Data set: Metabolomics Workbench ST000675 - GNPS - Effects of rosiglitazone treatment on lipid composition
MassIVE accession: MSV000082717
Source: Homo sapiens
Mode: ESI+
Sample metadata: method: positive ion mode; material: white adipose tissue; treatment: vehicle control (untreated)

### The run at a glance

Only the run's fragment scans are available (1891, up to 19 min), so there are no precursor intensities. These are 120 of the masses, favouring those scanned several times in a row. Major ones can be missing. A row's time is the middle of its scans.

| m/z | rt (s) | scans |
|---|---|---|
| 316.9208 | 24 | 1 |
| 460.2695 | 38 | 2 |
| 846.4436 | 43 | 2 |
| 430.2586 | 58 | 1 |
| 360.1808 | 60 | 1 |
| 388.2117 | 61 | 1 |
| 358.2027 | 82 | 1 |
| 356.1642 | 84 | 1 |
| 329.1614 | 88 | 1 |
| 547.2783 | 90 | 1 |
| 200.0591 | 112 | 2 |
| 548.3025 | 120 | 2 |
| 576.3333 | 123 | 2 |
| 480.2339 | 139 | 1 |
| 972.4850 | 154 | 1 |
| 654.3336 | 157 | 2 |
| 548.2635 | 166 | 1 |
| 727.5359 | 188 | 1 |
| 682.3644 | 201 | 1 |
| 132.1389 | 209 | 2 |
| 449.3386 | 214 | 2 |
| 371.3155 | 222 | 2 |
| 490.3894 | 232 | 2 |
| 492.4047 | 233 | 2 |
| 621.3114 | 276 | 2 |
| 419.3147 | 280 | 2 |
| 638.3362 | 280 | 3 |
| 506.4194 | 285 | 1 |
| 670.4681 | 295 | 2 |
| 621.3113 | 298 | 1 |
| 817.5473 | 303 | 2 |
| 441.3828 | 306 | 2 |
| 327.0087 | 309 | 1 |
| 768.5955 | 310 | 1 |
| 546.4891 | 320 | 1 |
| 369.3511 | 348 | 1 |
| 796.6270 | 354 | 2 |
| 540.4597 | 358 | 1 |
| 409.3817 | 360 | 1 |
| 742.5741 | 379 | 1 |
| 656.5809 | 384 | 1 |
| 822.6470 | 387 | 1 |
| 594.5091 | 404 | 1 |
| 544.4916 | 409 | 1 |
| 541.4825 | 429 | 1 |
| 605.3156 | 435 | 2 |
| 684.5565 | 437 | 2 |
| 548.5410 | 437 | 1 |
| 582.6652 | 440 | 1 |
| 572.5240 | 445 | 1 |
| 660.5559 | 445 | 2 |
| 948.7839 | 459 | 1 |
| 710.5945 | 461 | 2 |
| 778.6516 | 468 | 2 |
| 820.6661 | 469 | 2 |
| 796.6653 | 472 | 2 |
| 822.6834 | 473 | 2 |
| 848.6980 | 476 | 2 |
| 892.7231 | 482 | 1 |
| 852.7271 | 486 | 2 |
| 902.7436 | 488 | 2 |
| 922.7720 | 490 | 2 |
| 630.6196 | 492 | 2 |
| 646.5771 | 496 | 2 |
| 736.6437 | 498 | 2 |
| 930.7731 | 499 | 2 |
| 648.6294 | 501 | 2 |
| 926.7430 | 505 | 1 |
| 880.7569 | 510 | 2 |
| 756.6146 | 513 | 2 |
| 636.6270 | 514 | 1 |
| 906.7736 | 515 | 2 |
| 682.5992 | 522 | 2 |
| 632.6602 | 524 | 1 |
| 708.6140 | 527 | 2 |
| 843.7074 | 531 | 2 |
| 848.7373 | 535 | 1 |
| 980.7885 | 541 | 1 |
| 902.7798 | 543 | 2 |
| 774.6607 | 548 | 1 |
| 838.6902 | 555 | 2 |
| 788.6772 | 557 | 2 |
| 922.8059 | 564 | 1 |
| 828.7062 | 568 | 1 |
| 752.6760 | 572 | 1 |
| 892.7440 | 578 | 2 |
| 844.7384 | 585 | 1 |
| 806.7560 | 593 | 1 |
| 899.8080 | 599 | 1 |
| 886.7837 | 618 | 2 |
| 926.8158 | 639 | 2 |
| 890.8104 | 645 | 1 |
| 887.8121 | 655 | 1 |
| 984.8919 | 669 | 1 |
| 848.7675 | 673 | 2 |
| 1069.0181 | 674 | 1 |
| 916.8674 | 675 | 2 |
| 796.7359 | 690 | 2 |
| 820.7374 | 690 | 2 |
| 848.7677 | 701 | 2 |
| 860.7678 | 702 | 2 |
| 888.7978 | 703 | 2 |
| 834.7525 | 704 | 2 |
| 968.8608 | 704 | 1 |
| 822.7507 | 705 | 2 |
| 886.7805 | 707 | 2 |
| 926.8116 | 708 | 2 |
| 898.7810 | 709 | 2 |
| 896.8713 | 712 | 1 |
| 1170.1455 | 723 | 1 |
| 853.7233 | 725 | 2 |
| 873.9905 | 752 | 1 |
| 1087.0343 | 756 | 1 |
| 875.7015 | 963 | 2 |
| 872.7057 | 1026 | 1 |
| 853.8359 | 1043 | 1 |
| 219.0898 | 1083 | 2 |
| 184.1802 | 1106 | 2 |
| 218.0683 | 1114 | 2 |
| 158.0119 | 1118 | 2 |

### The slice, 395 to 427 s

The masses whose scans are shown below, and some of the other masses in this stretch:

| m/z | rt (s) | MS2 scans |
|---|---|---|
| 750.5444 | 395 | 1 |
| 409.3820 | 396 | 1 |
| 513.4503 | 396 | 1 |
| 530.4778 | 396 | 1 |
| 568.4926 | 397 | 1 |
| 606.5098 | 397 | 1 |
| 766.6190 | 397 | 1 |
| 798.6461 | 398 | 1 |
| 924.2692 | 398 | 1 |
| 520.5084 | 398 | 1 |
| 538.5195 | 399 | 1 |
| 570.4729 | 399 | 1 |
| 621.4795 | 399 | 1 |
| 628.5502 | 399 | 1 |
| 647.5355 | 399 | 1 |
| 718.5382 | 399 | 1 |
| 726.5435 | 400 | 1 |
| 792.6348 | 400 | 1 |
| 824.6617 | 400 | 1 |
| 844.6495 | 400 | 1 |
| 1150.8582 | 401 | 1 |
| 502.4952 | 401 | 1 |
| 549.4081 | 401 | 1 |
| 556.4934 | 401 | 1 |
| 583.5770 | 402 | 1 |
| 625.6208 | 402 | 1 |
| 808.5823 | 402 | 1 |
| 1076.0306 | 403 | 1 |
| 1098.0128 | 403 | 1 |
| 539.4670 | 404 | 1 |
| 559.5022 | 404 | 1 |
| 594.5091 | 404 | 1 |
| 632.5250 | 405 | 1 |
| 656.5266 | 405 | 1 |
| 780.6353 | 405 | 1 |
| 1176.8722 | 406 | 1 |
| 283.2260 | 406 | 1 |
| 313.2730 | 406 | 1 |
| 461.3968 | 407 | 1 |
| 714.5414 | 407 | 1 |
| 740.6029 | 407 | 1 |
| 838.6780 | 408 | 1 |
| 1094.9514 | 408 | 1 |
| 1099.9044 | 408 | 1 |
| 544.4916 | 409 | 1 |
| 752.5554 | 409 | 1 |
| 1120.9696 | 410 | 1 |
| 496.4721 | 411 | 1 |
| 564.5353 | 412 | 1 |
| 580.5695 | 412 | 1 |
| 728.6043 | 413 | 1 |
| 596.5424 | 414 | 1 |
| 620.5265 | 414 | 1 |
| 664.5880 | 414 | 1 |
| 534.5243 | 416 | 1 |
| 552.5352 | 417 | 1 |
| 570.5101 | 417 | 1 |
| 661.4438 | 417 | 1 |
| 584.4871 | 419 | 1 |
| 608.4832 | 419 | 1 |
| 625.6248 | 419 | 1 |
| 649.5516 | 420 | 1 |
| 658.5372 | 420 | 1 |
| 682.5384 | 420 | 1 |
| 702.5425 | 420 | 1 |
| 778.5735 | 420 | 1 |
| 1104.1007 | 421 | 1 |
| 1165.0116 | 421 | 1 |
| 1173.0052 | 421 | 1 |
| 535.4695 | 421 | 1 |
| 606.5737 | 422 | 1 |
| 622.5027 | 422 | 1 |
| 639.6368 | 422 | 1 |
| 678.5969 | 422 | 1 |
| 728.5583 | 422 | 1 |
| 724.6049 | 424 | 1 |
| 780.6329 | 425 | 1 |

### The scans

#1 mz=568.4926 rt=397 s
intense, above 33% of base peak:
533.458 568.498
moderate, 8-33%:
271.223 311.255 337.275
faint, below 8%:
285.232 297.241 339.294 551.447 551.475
Ion C34H66NO5+, likely [M+NH4]+ of C34H62O5; structure open. Likely class: Glycerolipids. This scan alone may not settle the call.
Assigned peaks:
  568.498: C34H66NO5+ precursor
  533.458: C34H61O4+ (loss of H2O + NH3)
  337.275: C21H37O3+
  311.255: C19H35O3+
  297.241: C18H33O3+

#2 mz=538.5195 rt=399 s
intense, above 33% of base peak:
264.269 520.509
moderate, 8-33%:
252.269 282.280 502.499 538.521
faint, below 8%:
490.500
Level 3: Cer 18:1;O2/16:0 | C34H67NO3 | [M+H]+.
Assigned peaks:
  538.521: C34H68NO3+ precursor
  520.509: C34H66NO2+ (loss of H2O)
  502.499: C34H64NO+ (loss of 2 H2O)
  282.280: C18H36NO+
  264.269: C18H34N+
  252.269: C17H34N+

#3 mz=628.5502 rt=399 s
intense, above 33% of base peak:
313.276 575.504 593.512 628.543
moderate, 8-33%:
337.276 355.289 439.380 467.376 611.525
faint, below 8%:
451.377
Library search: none. Formula: undetermined. Mass differences fit NH3 to 611.525, H2O + NH3 to 593.512.

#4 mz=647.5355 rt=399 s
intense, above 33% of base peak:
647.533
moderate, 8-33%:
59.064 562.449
The ion is C39H71N2O5+. Another ion of the same compound would help confirm this.
Assigned peaks:
  647.533: C39H71N2O5+ precursor
  562.449: C34H60NO5+ (loss of C5H11N)

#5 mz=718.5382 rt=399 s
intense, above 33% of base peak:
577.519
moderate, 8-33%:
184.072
The ion is C39H77NO8P+. Likely class: Glycerophospholipids.
Assigned peaks:
  577.519: C37H69O4+ (loss of C2H8NO4P)
  184.072: C5H15NO4P+

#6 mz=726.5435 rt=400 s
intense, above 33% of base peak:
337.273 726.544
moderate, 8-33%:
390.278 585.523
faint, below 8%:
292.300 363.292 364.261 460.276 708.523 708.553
Lipid PE O-36:4 (C41H76NO7P, [M+H]+); chains and positions are not fixed.
Assigned peaks:
  726.544: C41H77NO7P+ precursor
  585.523: C39H69O3+ (loss of C2H8NO4P)
  337.273: C21H37O3+

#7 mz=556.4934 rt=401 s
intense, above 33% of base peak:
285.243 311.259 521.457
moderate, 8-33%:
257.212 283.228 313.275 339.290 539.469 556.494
Level 3: DG 30:1 | C33H62O5 | [M+NH4]+.
Assigned peaks:
  556.494: C33H66NO5+ precursor
  539.469: C33H63O5+ (loss of NH3)
  521.457: C33H61O4+ (loss of H2O + NH3)
  339.290: C21H39O3+
  313.275: C19H37O3+
  311.259: C19H35O3+
  285.243: C17H33O3+
  283.228: C17H31O3+
  257.212: C15H29O3+

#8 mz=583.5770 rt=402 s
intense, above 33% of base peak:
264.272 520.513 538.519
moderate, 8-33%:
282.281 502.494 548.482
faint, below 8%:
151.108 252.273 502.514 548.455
A weak lead: Cer 36:1;O2, C36H71NO3, [M+NH4]+.
Assigned peaks:
  538.519: C34H68NO3+ (loss of C2H7N)
  520.513: C34H66NO2+
  502.494: C34H64NO+
  282.281: C18H36NO+
  264.272: C18H34N+

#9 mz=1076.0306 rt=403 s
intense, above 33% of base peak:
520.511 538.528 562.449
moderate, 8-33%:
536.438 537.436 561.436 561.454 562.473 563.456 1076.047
Appears at about the same time as scan 2, and the two masses fit one molecule, C34H67NO3, as [M+H]+ there and [2M+H]+ here. So this ion is probably C68H135N2O6+.

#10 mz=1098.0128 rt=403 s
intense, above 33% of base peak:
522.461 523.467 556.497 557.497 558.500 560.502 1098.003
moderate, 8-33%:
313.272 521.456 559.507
Appears at about the same time as scan 2, and together they fit one molecule, C34H67NO3, as [M+H]+ there and [2M+Na]+ here. That would make the ion C68H134N2NaO6+.

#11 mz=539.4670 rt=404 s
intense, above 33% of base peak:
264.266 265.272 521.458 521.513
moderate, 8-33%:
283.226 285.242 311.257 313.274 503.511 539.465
Elutes with scan 7, and together they fit one molecule, C33H62O5, as [M+NH4]+ there and [M+H]+ here. That would make the ion C33H63O5+.

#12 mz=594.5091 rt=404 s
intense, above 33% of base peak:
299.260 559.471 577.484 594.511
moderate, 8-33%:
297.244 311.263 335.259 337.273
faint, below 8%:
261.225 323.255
Fragments are those of a diacylglycerol. Mass fits DG 33:3, C36H64O5, as [M+NH4]+.
Assigned peaks:
  594.511: C36H68NO5+ precursor
  577.484: C36H65O5+ (loss of NH3)
  559.471: C36H63O4+ (loss of H2O + NH3)
  337.273: C21H37O3+
  335.259: C21H35O3+
  299.260: C18H35O3+
  297.244: C18H33O3+

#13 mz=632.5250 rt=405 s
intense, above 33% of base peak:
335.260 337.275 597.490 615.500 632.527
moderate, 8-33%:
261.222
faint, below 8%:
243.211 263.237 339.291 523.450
Level 3: DG 18:2_18:3 | C39H66O5 | [M+NH4]+.
Assigned peaks:
  632.527: C39H70NO5+ precursor
  615.500: C39H67O5+ (loss of NH3)
  597.490: C39H65O4+ (loss of H2O + NH3)
  339.291: C21H39O3+
  337.275: C21H37O3+
  335.260: C21H35O3+
  261.222: C18H29O+

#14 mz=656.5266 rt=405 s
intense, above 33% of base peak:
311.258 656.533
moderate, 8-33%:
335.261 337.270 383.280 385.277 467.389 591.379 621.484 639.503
Ion formula probably C41H70NO5+. Likely class: Glycerolipids.
Assigned peaks:
  656.533: C41H70NO5+ precursor
  639.503: C41H67O5+ (loss of NH3)
  621.484: C41H65O4+ (loss of H2O + NH3)
  467.389: C32H51O2+ (loss of C9H19NO3)
  385.277: C25H37O3+
  383.280: C22H39O5+
  311.258: C19H35O3+

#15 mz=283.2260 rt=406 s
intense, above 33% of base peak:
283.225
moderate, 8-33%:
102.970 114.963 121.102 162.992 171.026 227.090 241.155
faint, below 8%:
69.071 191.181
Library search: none. Formula: undetermined. By mass alone: 121.102 C9H13+, 69.071 C5H9+.

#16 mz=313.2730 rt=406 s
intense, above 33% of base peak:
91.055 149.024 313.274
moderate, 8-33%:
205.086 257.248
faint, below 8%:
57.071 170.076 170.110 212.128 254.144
Ion formula probably C19H37O3+. This scan alone may not settle the call.

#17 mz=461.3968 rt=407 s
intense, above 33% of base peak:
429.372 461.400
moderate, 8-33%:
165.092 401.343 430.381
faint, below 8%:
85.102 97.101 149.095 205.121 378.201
Ion C30H53O3+, likely [M+H]+ of C30H52O3; structure open. This scan alone may not settle the call.
Candidates for C30H52O3 [M+H]+, with the chance of each:
  21% COC1Cc2c(C)c(O)c(C)c(C)c2OC1(C)CCCC(C)CCCC(C)CCCC(C)C
  8% COCc1c(C)c(C)c(O)c2c1OC(C)(CCCC(C)CCCC(C)CCCC(C)C)CC2
  5% COC12OC(C)(CCCC(C)CCCC(C)CCCC(C)C)CCC1=C(C)C(=O)C(C)=C2C
  66% none of these
Assigned peaks:
  461.400: C30H53O3+ precursor
  429.372: C29H49O2+ (loss of CH4O)
  401.343: C27H45O2+ (loss of C3H8O)
  205.121: C13H17O2+
  165.092: C10H13O2+
  149.095: C10H13O+
  97.101: C7H13+
  85.102: C6H13+

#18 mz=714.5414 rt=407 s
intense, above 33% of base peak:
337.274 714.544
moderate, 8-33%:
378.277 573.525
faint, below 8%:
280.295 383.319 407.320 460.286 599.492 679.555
Ion formula probably C40H77NO7P+.
Assigned peaks:
  714.544: C40H77NO7P+ precursor
  573.525: C38H69O3+ (loss of C2H8NO4P)
  460.286: C23H43NO6P+
  407.320: C25H43O4+
  337.274: C21H37O3+

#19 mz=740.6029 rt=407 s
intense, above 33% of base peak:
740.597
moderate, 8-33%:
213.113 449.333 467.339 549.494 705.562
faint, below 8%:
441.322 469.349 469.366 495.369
The ion is C43H82NO8+.
Assigned peaks:
  740.597: C43H82NO8+ precursor
  705.562: C43H77O7+ (loss of H2O + NH3)
  549.494: C35H65O4+ (loss of C8H17NO4)
  495.369: C29H51O6+
  469.349: C27H49O6+
  467.339: C27H47O6+
  441.322: C25H45O6+
  213.113: C11H17O4+

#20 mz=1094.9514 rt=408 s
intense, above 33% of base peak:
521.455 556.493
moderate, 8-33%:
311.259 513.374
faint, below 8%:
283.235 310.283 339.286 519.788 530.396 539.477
The ion is C66H128NO10+. Another ion of the same compound would help confirm this. Much of the strong signal is not assigned to this ion.

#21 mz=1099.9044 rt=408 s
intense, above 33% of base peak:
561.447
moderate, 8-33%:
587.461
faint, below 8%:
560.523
Ion formula probably C66H124NaO10+. Another ion of the same compound would help confirm this. Much of the strong signal is not assigned to this ion.

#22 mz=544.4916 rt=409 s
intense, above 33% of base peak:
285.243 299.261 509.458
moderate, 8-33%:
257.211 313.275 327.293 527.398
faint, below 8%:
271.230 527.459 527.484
The ion is C32H66NO5+.
Assigned peaks:
  509.458: C32H61O4+ (loss of H2O + NH3)
  327.293: C20H39O3+
  313.275: C19H37O3+
  285.243: C17H33O3+
  257.211: C15H29O3+

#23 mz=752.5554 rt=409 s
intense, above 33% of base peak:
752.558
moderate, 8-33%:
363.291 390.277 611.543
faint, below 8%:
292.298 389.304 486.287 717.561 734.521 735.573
Ion C43H79NO7P+, likely [M+H]+ of C43H78NO7P; structure open. Likely class: Glycerophospholipids.
Assigned peaks:
  752.558: C43H79NO7P+ precursor
  611.543: C41H71O3+ (loss of C2H8NO4P)
  389.304: C25H41O3+
  363.291: C23H39O3+
  292.298: C20H38N+

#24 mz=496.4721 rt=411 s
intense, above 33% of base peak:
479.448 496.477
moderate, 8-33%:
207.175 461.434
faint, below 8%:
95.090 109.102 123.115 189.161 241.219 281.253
The ion is C31H62NO3+.
Assigned peaks:
  496.477: C31H62NO3+ precursor
  479.448: C31H59O3+ (loss of NH3)
  461.434: C31H57O2+ (loss of H2O + NH3)
  241.219: C15H29O2+
  207.175: C14H23O+
  123.115: C9H15+
  109.102: C8H13+

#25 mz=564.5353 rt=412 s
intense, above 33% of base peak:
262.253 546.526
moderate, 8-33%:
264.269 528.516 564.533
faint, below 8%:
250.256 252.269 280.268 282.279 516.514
A weak lead: Cer 36:2;O2, C36H69NO3, [M+H]+.
Assigned peaks:
  564.533: C36H70NO3+ precursor
  546.526: C36H68NO2+ (loss of H2O)
  528.516: C36H66NO+ (loss of 2 H2O)
  264.269: C18H34N+
  262.253: C18H32N+

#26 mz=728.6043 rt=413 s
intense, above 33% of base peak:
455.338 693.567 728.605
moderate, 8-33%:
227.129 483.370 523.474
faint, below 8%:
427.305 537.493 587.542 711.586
Ion formula probably C42H82NO8+.
Assigned peaks:
  728.605: C42H82NO8+ precursor
  693.567: C42H77O7+ (loss of H2O + NH3)
  587.542: C39H71O3+
  537.493: C34H65O4+ (loss of C8H17NO4)
  523.474: C33H63O4+
  483.370: C28H51O6+
  455.338: C26H47O6+
  427.305: C24H43O6+
  227.129: C12H19O4+

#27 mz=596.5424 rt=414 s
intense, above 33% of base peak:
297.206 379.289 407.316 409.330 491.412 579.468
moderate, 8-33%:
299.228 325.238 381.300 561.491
Ion formula probably C40H70NO2+. This scan alone may not settle the call.

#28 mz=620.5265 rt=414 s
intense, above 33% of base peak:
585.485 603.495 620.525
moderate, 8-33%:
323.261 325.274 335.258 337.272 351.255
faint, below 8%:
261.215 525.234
[M+NH4]+ of DG 35:4, C38H66O5 (rule-based lipid annotation).
Assigned peaks:
  620.525: C38H70NO5+ precursor
  603.495: C38H67O5+ (loss of NH3)
  585.485: C38H65O4+ (loss of H2O + NH3)
  351.255: C21H35O4+
  337.272: C21H37O3+
  335.258: C21H35O3+
  325.274: C20H37O3+

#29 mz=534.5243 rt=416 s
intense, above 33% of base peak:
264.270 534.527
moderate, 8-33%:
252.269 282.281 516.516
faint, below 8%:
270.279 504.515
The ion is C35H68NO2+. Likely class: Sphingolipids.
Assigned peaks:
  534.527: C35H68NO2+ precursor
  516.516: C35H66NO+ (loss of H2O)
  282.281: C18H36NO+
  264.270: C18H34N+
  252.269: C17H34N+

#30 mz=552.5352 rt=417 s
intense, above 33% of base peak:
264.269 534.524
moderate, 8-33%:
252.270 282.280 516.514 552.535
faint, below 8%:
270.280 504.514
Cer 18:1;O2/17:0, C35H69NO3, [M+H]+; ceramide by its class-specific fragments.
Assigned peaks:
  552.535: C35H70NO3+ precursor
  534.524: C35H68NO2+ (loss of H2O)
  516.514: C35H66NO+ (loss of 2 H2O)
  504.514: C34H66NO+ (loss of CH4O2)
  282.280: C18H36NO+
  264.269: C18H34N+
  252.270: C17H34N+

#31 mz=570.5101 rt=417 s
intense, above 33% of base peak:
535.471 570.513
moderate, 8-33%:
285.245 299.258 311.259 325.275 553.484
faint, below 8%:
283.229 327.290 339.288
[M+NH4]+ of DG 31:1, C34H64O5 (rule-based lipid annotation).
Assigned peaks:
  570.513: C34H68NO5+ precursor
  553.484: C34H65O5+ (loss of NH3)
  535.471: C34H63O4+ (loss of H2O + NH3)
  339.288: C21H39O3+
  327.290: C20H39O3+
  325.275: C20H37O3+
  311.259: C19H35O3+
  299.258: C18H35O3+
  285.245: C17H33O3+
  283.229: C17H31O3+

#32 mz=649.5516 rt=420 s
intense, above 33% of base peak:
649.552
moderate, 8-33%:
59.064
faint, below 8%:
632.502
Ion formula probably C39H73N2O5+. Another ion of the same compound would help confirm this.

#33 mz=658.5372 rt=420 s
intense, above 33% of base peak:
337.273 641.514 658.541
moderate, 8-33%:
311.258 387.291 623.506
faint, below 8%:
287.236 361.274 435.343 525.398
Lipid: DG 38:6 (C41H68O5, [M+NH4]+). Sum composition; the individual chains are not resolved.
Assigned peaks:
  658.541: C41H72NO5+ precursor
  641.514: C41H69O5+ (loss of NH3)
  623.506: C41H67O4+ (loss of H2O + NH3)
  435.343: C27H47O4+
  387.291: C25H39O3+
  361.274: C23H37O3+
  337.273: C21H37O3+
  311.258: C19H35O3+
  287.236: C20H31O+

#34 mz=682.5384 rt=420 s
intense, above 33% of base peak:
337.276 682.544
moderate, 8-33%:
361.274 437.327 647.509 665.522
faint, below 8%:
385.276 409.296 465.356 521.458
diacylglycerol; DG 40:8; C43H68O5; [M+NH4]+.
Assigned peaks:
  682.544: C43H72NO5+ precursor
  647.509: C43H67O4+ (loss of H2O + NH3)
  521.458: C33H61O4+ (loss of C10H11NO)
  465.356: C28H49O5+
  437.327: C26H45O5+
  409.296: C24H41O5+
  385.276: C25H37O3+
  361.274: C23H37O3+
  337.276: C21H37O3+

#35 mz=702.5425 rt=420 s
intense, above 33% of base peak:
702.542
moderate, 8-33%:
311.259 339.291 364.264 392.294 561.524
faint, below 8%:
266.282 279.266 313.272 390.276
Ion C39H77NO7P+, likely [M+H]+ of C39H76NO7P; structure open. Likely class: Glycerophospholipids.
Assigned peaks:
  702.542: C39H77NO7P+ precursor
  561.524: C37H69O3+ (loss of C2H8NO4P)
  392.294: C20H43NO4P+
  390.276: C20H41NO4P+
  339.291: C21H39O3+
  313.272: C19H37O3+
  311.259: C19H35O3+
  279.266: C19H35O+
  266.282: C18H36N+

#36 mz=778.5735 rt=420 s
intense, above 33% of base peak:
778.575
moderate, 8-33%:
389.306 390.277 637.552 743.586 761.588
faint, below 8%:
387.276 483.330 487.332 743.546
Ion formula probably C45H81NO7P+.

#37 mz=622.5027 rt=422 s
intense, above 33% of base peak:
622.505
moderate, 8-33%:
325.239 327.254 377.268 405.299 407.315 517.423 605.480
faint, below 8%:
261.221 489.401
Ion C37H68NO6+, likely [M+NH4]+ of C37H64O6; structure open. Likely class: Glycerolipids.
Assigned peaks:
  622.505: C37H68NO6+ precursor
  605.480: C37H65O6+ (loss of NH3)
  517.423: C33H57O4+ (loss of C4H11NO2)
  407.315: C25H43O4+
  405.299: C25H41O4+
  377.268: C23H37O4+
  327.254: C19H35O4+
  325.239: C19H33O4+
  261.221: C18H29O+

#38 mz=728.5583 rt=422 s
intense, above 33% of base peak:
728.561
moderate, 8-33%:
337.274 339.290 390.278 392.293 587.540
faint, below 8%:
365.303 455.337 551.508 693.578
Ion C41H79NO7P+, likely [M+H]+ of C41H78NO7P; structure open. Likely class: Glycerophospholipids.
Assigned peaks:
  728.561: C41H79NO7P+ precursor
  587.540: C39H71O3+ (loss of C2H8NO4P)
  551.508: C35H67O4+ (loss of C6H12NO3P)
  365.303: C23H41O3+
  339.290: C21H39O3+
  337.274: C21H37O3+

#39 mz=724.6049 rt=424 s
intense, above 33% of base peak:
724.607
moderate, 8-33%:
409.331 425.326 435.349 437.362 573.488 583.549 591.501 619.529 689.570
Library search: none. Tentative formulas, best first: C43H82NO7+, score 0.79. Under C43H82NO7+: assigned ions: 689.570 C43H77O6+, 619.529 C39H71O5+, 591.501 C37H67O5+, 583.549 C40H71O2+, 437.362 C27H49O4+, 435.349 C27H47O4+, 425.326 C25H45O5+, 409.331 C25H45O4+. Mass differences fit H2O + NH3 to 689.570.

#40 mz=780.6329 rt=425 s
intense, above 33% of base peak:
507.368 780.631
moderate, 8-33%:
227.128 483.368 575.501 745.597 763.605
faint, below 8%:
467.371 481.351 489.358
Ion formula probably C46H86NO8+.
Assigned peaks:
  780.631: C46H86NO8+ precursor
  763.605: C46H83O8+ (loss of NH3)
  745.597: C46H81O7+ (loss of H2O + NH3)
  575.501: C37H67O4+
  507.368: C30H51O6+
  483.368: C28H51O6+
  481.351: C28H49O6+
  467.371: C28H51O5+
  227.128: C12H19O4+

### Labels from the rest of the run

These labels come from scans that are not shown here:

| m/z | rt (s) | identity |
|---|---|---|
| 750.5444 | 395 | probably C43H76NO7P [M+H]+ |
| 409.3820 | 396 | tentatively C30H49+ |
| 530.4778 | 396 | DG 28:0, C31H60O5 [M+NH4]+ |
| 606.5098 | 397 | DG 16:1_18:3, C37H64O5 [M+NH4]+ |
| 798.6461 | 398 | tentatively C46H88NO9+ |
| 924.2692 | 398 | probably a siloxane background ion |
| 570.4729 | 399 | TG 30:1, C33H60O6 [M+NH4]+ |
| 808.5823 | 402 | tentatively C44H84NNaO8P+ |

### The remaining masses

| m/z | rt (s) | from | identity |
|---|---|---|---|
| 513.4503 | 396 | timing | probably [M+H]+ of the molecule that gives 530.4778 (DG 28:0) |
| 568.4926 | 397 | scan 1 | probably C34H62O5 [M+NH4]+ |
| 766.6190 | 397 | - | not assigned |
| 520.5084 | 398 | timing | probably [M+H-H2O]+ of the molecule that gives 538.5195 (Cer 18:1;O2/16:0) |
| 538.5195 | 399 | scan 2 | Cer 18:1;O2/16:0, C34H67NO3 [M+H]+ |
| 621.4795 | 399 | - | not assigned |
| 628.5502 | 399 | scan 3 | not assigned |
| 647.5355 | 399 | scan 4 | probably C39H71N2O5+ |
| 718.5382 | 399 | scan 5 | C39H77NO8P+ |
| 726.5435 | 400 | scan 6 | PE O-36:4, C41H76NO7P [M+H]+ |
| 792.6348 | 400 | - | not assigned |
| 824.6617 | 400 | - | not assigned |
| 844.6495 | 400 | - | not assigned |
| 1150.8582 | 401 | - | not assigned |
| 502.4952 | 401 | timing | probably [M+H-2H2O]+ of the molecule that gives 538.5195 (Cer 18:1;O2/16:0) |
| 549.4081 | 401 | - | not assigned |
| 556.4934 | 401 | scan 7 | DG 30:1, C33H62O5 [M+NH4]+ |
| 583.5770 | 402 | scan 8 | tentatively Cer 36:1;O2, C36H71NO3 [M+NH4]+ |
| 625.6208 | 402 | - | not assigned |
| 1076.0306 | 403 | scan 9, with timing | probably [2M+H]+ of the molecule that gives 538.5195 (Cer 18:1;O2/16:0) |
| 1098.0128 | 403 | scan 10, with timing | probably [2M+Na]+ of the molecule that gives 538.5195 (Cer 18:1;O2/16:0) |
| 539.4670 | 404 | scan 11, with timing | probably [M+H]+ of the molecule that gives 556.4934 (DG 30:1) |
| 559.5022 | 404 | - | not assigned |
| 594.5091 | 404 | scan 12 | DG 33:3, C36H64O5 [M+NH4]+ |
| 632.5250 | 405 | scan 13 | DG 18:2_18:3, C39H66O5 [M+NH4]+ |
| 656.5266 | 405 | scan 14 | tentatively C41H70NO5+ |
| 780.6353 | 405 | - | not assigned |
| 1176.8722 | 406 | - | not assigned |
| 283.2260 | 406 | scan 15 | not assigned |
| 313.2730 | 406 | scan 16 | tentatively C19H37O3+ |
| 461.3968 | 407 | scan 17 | probably C30H52O3 [M+H]+ |
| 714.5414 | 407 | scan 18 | tentatively C40H77NO7P+ |
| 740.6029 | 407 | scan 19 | C43H82NO8+ |
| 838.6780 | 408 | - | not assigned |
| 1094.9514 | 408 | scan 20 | probably C66H128NO10+ (the spectrum may be mixed) |
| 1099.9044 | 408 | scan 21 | tentatively C66H124NaO10+ (the spectrum may be mixed) |
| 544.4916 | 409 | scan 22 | C32H66NO5+ |
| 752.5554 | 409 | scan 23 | probably C43H78NO7P [M+H]+ |
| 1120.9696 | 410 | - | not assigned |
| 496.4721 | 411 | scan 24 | C31H62NO3+ |
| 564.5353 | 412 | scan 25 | tentatively Cer 36:2;O2, C36H69NO3 [M+H]+ |
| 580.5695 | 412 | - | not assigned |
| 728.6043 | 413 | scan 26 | tentatively C42H82NO8+ |
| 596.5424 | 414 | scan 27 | tentatively C40H70NO2+ |
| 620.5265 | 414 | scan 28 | DG 35:4, C38H66O5 [M+NH4]+ |
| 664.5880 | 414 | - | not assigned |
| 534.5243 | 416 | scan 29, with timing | probably [M+H-H2O]+ of the molecule that gives 552.5352 (Cer 18:1;O2/17:0) |
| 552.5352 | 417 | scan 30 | Cer 18:1;O2/17:0, C35H69NO3 [M+H]+ |
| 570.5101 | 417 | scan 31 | DG 31:1, C34H64O5 [M+NH4]+ |
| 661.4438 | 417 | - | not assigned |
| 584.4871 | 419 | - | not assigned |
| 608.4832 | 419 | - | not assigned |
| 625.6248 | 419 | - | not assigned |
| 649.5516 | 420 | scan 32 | tentatively C39H73N2O5+ |
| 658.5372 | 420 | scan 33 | DG 38:6, C41H68O5 [M+NH4]+ |
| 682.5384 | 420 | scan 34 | DG 40:8, C43H68O5 [M+NH4]+ |
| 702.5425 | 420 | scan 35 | probably C39H76NO7P [M+H]+ |
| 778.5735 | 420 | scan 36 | tentatively C45H81NO7P+ |
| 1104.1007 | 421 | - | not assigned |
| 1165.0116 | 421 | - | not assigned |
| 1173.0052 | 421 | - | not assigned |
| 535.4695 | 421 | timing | probably [M+H-H2O]+ of the molecule that gives 570.5101 (DG 31:1) |
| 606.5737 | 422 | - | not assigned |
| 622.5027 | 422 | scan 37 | probably C37H64O6 [M+NH4]+ |
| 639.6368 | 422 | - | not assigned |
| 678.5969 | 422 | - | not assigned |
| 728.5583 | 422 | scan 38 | probably C41H78NO7P [M+H]+ |
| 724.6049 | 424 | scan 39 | not assigned |
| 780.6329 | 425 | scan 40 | tentatively C46H86NO8+ |

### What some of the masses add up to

- At 396 s, 2 masses probably come from one molecule, DG 28:0 (C31H60O5): 530.4778 [M+NH4]+ and 513.4503 [M+H]+.
- At 399 s, 5 masses probably come from one molecule, Cer 18:1;O2/16:0 (C34H67NO3): 538.5195 [M+H]+, 520.5084 [M+H-H2O]+, 502.4952 [M+H-2H2O]+, 1076.0306 [2M+H]+ and 1098.0128 [2M+Na]+.
- At 401 s, 2 masses probably come from one molecule, DG 30:1 (C33H62O5): 556.4934 [M+NH4]+ and 539.4670 [M+H]+.
- At 417 s, 2 masses probably come from one molecule, Cer 18:1;O2/17:0 (C35H69NO3): 552.5352 [M+H]+ and 534.5243 [M+H-H2O]+.
- At 417 s, 2 masses probably come from one molecule, DG 31:1 (C34H64O5): 570.5101 [M+NH4]+ and 535.4695 [M+H-H2O]+.